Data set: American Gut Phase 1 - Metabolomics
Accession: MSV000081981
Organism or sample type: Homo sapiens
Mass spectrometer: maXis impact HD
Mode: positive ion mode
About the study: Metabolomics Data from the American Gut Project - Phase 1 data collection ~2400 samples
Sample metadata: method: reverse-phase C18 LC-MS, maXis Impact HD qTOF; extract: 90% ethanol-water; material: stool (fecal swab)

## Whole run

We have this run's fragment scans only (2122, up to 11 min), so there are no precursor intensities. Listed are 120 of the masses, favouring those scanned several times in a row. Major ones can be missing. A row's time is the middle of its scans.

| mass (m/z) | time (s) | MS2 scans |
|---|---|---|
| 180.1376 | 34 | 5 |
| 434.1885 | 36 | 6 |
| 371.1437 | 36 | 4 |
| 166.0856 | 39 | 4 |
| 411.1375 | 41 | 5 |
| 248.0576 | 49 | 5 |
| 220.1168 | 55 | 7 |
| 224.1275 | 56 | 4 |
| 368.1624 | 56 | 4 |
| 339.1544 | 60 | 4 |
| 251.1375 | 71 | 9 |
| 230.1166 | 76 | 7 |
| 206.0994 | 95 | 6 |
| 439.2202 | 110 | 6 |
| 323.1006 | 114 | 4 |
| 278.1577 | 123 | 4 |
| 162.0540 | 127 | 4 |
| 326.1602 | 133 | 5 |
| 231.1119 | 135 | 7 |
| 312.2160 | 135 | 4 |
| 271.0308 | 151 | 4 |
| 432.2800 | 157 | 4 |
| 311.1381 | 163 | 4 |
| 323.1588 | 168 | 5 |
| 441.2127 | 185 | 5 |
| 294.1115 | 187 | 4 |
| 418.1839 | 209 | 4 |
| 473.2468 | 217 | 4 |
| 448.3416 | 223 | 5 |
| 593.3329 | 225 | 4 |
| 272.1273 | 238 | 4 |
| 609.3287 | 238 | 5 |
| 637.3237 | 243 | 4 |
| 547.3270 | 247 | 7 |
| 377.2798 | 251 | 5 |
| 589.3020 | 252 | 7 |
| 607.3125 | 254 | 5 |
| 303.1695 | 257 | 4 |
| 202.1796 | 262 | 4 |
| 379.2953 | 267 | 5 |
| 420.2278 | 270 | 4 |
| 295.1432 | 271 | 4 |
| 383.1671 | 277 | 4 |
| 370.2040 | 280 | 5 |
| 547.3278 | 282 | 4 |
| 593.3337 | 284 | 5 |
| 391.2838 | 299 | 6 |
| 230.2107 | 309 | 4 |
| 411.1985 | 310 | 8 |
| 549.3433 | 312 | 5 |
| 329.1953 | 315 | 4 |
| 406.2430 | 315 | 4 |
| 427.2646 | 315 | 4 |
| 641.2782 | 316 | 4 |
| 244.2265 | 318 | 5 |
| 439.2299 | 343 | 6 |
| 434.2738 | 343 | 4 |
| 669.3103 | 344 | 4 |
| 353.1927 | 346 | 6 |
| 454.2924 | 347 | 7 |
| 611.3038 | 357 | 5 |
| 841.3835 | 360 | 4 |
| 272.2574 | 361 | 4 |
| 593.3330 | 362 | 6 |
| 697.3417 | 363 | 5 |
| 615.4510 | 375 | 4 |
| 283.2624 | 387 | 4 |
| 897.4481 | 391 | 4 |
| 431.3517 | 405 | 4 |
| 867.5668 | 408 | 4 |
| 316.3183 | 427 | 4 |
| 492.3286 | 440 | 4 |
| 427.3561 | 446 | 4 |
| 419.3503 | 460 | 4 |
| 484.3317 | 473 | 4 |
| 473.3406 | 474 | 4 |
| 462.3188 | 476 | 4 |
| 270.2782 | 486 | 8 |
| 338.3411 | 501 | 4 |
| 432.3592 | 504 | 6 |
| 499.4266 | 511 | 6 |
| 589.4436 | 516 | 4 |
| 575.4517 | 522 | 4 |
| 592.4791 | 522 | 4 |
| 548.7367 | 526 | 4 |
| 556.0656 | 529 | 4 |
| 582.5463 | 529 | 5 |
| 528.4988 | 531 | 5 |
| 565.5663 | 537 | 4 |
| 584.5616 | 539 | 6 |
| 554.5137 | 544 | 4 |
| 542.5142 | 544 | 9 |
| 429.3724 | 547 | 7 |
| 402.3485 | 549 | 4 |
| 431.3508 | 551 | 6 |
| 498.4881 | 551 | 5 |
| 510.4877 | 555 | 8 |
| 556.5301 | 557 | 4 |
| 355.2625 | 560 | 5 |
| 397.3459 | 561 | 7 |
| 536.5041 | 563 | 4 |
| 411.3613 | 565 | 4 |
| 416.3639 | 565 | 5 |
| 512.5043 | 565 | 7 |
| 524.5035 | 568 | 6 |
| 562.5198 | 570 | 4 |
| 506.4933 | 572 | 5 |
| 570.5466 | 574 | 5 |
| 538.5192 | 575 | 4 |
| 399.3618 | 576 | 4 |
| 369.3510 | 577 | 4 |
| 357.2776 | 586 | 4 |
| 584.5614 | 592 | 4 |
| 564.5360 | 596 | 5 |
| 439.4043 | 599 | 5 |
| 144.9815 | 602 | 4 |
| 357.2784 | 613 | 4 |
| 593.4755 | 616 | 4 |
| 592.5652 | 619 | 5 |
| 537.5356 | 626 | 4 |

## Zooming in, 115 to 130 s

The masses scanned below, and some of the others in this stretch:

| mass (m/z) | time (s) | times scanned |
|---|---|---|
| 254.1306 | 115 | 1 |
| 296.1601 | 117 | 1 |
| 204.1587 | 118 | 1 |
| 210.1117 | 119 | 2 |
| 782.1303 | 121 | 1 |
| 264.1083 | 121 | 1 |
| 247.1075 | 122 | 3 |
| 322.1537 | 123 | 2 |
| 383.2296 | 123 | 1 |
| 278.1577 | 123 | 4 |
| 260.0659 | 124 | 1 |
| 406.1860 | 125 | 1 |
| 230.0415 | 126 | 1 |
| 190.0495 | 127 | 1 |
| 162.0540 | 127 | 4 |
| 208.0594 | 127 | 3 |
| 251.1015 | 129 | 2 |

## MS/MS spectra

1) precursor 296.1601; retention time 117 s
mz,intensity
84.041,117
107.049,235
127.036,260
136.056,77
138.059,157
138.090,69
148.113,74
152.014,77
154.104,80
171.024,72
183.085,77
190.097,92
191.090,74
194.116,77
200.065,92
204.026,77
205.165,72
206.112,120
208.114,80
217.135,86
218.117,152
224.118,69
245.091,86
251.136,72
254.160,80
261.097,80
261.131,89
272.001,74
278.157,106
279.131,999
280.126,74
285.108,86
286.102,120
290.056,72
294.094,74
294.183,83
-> Tentative composition C14H22N3O4+. Estimated probability 0.59.
Fragment ions:
107.049 C7H7O+
138.090 C8H12NO+
148.113 C10H14N+
190.097 C10H12N3O+
194.116 C11H16NO2+
200.065 C7H10N3O4+
206.112 C7H16N3O4+
218.117 C13H16NO2+
224.118 C14H14N3+
251.136 C13H19N2O3+
279.131 C14H19N2O4+

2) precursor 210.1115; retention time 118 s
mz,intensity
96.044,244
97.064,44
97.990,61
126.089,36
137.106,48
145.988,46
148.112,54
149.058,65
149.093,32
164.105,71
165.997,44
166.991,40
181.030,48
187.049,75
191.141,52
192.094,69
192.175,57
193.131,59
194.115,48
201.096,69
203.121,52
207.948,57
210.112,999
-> Tentative composition C11H16NO3+.

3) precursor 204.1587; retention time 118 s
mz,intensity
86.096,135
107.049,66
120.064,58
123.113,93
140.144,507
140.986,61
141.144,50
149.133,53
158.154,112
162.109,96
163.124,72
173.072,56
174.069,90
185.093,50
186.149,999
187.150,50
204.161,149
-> Ion C10H22NO3+, likely [M+H]+ of C10H21NO3; structure open. Estimated probability 0.91. Likely class: Carboxylic acids and derivatives.
Possible structures for C10H21NO3 [M+H]+ (probability):
CC(O)CCCCCCC(N)C(=O)O (in silico), p=0.09
2-amino-3-hydroxydecanoic acid, CCCCCCCC(O)C(N)C(=O)O, p=0.07
CCCCCCC(O)CC(N)C(=O)O (in silico), p=0.03
other, p=0.81
Fragment ions:
86.096 C5H12N+
107.049 C7H7O+
120.064 C4H10NO3+
140.144 C9H18N+
158.154 C9H20NO+
186.149 C10H20NO2+
204.161 precursor

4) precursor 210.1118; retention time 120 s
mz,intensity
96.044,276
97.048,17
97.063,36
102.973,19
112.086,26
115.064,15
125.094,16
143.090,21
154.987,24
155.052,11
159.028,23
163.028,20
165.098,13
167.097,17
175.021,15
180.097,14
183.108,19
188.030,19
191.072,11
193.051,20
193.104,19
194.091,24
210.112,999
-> Ion C11H16NO3+, likely [M+H]+ of C11H15NO3; structure open. Estimated probability 0.80.
Fragment ions:
96.044 C5H6NO+
97.063 C6H9O+
210.112 precursor

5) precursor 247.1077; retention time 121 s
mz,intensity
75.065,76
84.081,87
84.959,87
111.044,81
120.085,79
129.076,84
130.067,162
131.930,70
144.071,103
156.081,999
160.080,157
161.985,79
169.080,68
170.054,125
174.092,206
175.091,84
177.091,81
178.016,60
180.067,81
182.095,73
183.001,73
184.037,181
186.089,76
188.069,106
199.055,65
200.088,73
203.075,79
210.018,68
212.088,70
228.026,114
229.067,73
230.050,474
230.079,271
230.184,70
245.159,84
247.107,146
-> Ion C13H15N2O3+, likely [M+H]+ of C13H14N2O3; structure open. Estimated probability 0.80.
Fragment ions:
84.081 C5H10N+
111.044 C6H7O2+
156.081 C11H10N+
174.092 C11H12NO+
177.091 C11H13O2+
186.089 C12H12NO+
188.069 C11H10NO2+
230.079 C13H12NO3+
247.107 precursor

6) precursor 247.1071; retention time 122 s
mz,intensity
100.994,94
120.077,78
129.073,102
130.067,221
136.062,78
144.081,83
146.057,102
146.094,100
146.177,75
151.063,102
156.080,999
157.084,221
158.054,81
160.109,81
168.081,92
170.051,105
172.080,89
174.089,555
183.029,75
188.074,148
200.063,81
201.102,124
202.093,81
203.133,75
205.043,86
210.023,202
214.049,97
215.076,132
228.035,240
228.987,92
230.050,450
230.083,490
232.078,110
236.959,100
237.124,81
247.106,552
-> Ion C13H15N2O3+, likely [M+H]+ of C13H14N2O3; structure open.

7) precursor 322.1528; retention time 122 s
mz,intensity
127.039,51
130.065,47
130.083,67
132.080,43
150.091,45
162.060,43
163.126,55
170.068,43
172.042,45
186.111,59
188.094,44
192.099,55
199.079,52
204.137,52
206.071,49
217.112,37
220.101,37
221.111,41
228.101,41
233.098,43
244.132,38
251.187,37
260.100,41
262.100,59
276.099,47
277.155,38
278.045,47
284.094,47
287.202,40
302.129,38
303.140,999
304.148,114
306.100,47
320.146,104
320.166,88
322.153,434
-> Tentative composition C19H20N3O2+. A better scan would help confirm this.

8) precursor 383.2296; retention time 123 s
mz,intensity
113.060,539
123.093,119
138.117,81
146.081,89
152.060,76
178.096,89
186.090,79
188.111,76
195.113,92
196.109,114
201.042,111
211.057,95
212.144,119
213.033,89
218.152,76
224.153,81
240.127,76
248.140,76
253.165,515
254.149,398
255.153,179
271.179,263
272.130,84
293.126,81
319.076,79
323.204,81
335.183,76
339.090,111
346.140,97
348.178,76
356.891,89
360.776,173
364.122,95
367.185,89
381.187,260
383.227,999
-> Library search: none. No formula scored well. Small ions: 146.081 C6H12NO3+.

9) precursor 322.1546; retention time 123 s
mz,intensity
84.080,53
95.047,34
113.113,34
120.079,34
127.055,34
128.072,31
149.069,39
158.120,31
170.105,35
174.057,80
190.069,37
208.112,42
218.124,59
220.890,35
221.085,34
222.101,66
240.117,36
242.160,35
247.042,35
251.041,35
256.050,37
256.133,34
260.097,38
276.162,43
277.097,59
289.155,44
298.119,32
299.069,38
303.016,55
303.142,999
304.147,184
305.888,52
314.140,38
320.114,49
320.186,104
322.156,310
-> Tentative composition C19H20N3O2+.

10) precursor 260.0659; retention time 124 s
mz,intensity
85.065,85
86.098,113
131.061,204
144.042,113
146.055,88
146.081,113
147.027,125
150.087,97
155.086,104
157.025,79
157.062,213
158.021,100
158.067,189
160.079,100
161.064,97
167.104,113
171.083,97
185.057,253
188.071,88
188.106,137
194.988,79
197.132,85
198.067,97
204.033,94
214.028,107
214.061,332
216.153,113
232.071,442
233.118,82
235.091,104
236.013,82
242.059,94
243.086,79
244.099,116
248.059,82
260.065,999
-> Tentative composition C12H10N3O4+.

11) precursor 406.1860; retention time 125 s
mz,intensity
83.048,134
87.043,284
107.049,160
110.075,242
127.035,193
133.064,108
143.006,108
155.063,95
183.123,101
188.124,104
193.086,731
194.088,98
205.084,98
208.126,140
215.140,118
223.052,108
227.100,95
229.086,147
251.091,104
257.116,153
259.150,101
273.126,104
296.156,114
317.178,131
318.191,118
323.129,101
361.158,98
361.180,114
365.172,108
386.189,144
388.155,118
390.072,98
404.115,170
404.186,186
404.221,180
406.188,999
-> Tentative composition C21H28NO7+.

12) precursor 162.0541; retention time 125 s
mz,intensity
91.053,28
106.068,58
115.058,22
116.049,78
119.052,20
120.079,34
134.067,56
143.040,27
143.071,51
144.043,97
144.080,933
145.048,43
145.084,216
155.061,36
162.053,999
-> The ion is C9H8NO2+. May be an in-source fragment. Some main peaks are unassigned, so the spectrum may be mixed.

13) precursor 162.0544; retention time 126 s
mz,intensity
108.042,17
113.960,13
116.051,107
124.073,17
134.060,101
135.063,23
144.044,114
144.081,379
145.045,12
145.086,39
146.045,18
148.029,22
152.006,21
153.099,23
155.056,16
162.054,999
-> The ion is C9H8NO2+. A better scan would help confirm this.

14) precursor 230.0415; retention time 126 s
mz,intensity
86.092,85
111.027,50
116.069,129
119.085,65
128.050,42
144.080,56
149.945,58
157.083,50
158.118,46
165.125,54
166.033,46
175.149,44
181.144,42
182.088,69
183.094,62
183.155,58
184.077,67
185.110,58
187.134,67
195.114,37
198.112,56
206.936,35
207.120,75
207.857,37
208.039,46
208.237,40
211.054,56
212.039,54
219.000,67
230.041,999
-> Tentative composition C10H9NNaO4+. Another ion of the same compound would help confirm this.

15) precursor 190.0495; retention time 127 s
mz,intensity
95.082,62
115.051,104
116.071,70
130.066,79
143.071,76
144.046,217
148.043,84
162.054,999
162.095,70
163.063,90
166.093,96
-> Ion C10H8NO3+, likely [M+H]+ of C10H7NO3; structure open. A better scan would help confirm this. Estimated probability 0.92.
Possible structures for C10H7NO3 [M+H]+ (probability):
Kynurenic acid, O=C(O)c1cc(=O)c2ccccc2[nH]1, p=0.28
8-hydroxy-2-quinolinecarboxylic acid, O=C(O)c1ccc2cccc(O)c2n1, p=0.09
other, p=0.63
Fragment ions:
162.054 C9H8NO2+

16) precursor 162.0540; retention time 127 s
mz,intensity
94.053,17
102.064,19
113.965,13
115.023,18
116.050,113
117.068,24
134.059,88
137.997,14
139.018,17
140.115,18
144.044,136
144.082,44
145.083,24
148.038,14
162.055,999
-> Ion C9H8NO2+, likely [M+H]+ of C9H7NO2; structure open. A better scan would help confirm this. Estimated probability 0.77.
Fragment ions:
116.050 C8H6N+
134.059 C8H8NO+
144.044 C9H6NO+
148.038 C8H6NO2+
162.055 precursor

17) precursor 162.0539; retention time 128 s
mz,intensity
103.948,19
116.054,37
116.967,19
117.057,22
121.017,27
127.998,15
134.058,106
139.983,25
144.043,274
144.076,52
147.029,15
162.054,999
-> The ion is C9H8NO2+. A better scan would help confirm this.

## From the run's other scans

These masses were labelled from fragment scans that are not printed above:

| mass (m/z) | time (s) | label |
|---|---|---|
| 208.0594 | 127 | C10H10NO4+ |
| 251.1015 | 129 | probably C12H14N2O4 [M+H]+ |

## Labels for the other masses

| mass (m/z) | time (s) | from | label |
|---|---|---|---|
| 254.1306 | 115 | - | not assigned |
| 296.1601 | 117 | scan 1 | tentatively C14H22N3O4+ |
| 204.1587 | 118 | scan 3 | probably C10H21NO3 [M+H]+ |
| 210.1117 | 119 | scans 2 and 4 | probably C11H15NO3 [M+H]+ |
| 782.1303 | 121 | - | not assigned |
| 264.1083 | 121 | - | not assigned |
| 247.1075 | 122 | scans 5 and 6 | probably C13H14N2O3 [M+H]+ |
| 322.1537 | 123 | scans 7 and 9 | tentatively C19H20N3O2+ |
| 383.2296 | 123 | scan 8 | not assigned |
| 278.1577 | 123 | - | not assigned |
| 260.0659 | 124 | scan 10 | tentatively C12H10N3O4+ |
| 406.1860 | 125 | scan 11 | tentatively C21H28NO7+ |
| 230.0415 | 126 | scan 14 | tentatively C10H9NNaO4+ |
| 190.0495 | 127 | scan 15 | probably C10H7NO3 [M+H]+ |
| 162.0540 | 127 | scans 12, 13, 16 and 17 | probably C9H7NO2 [M+H]+ |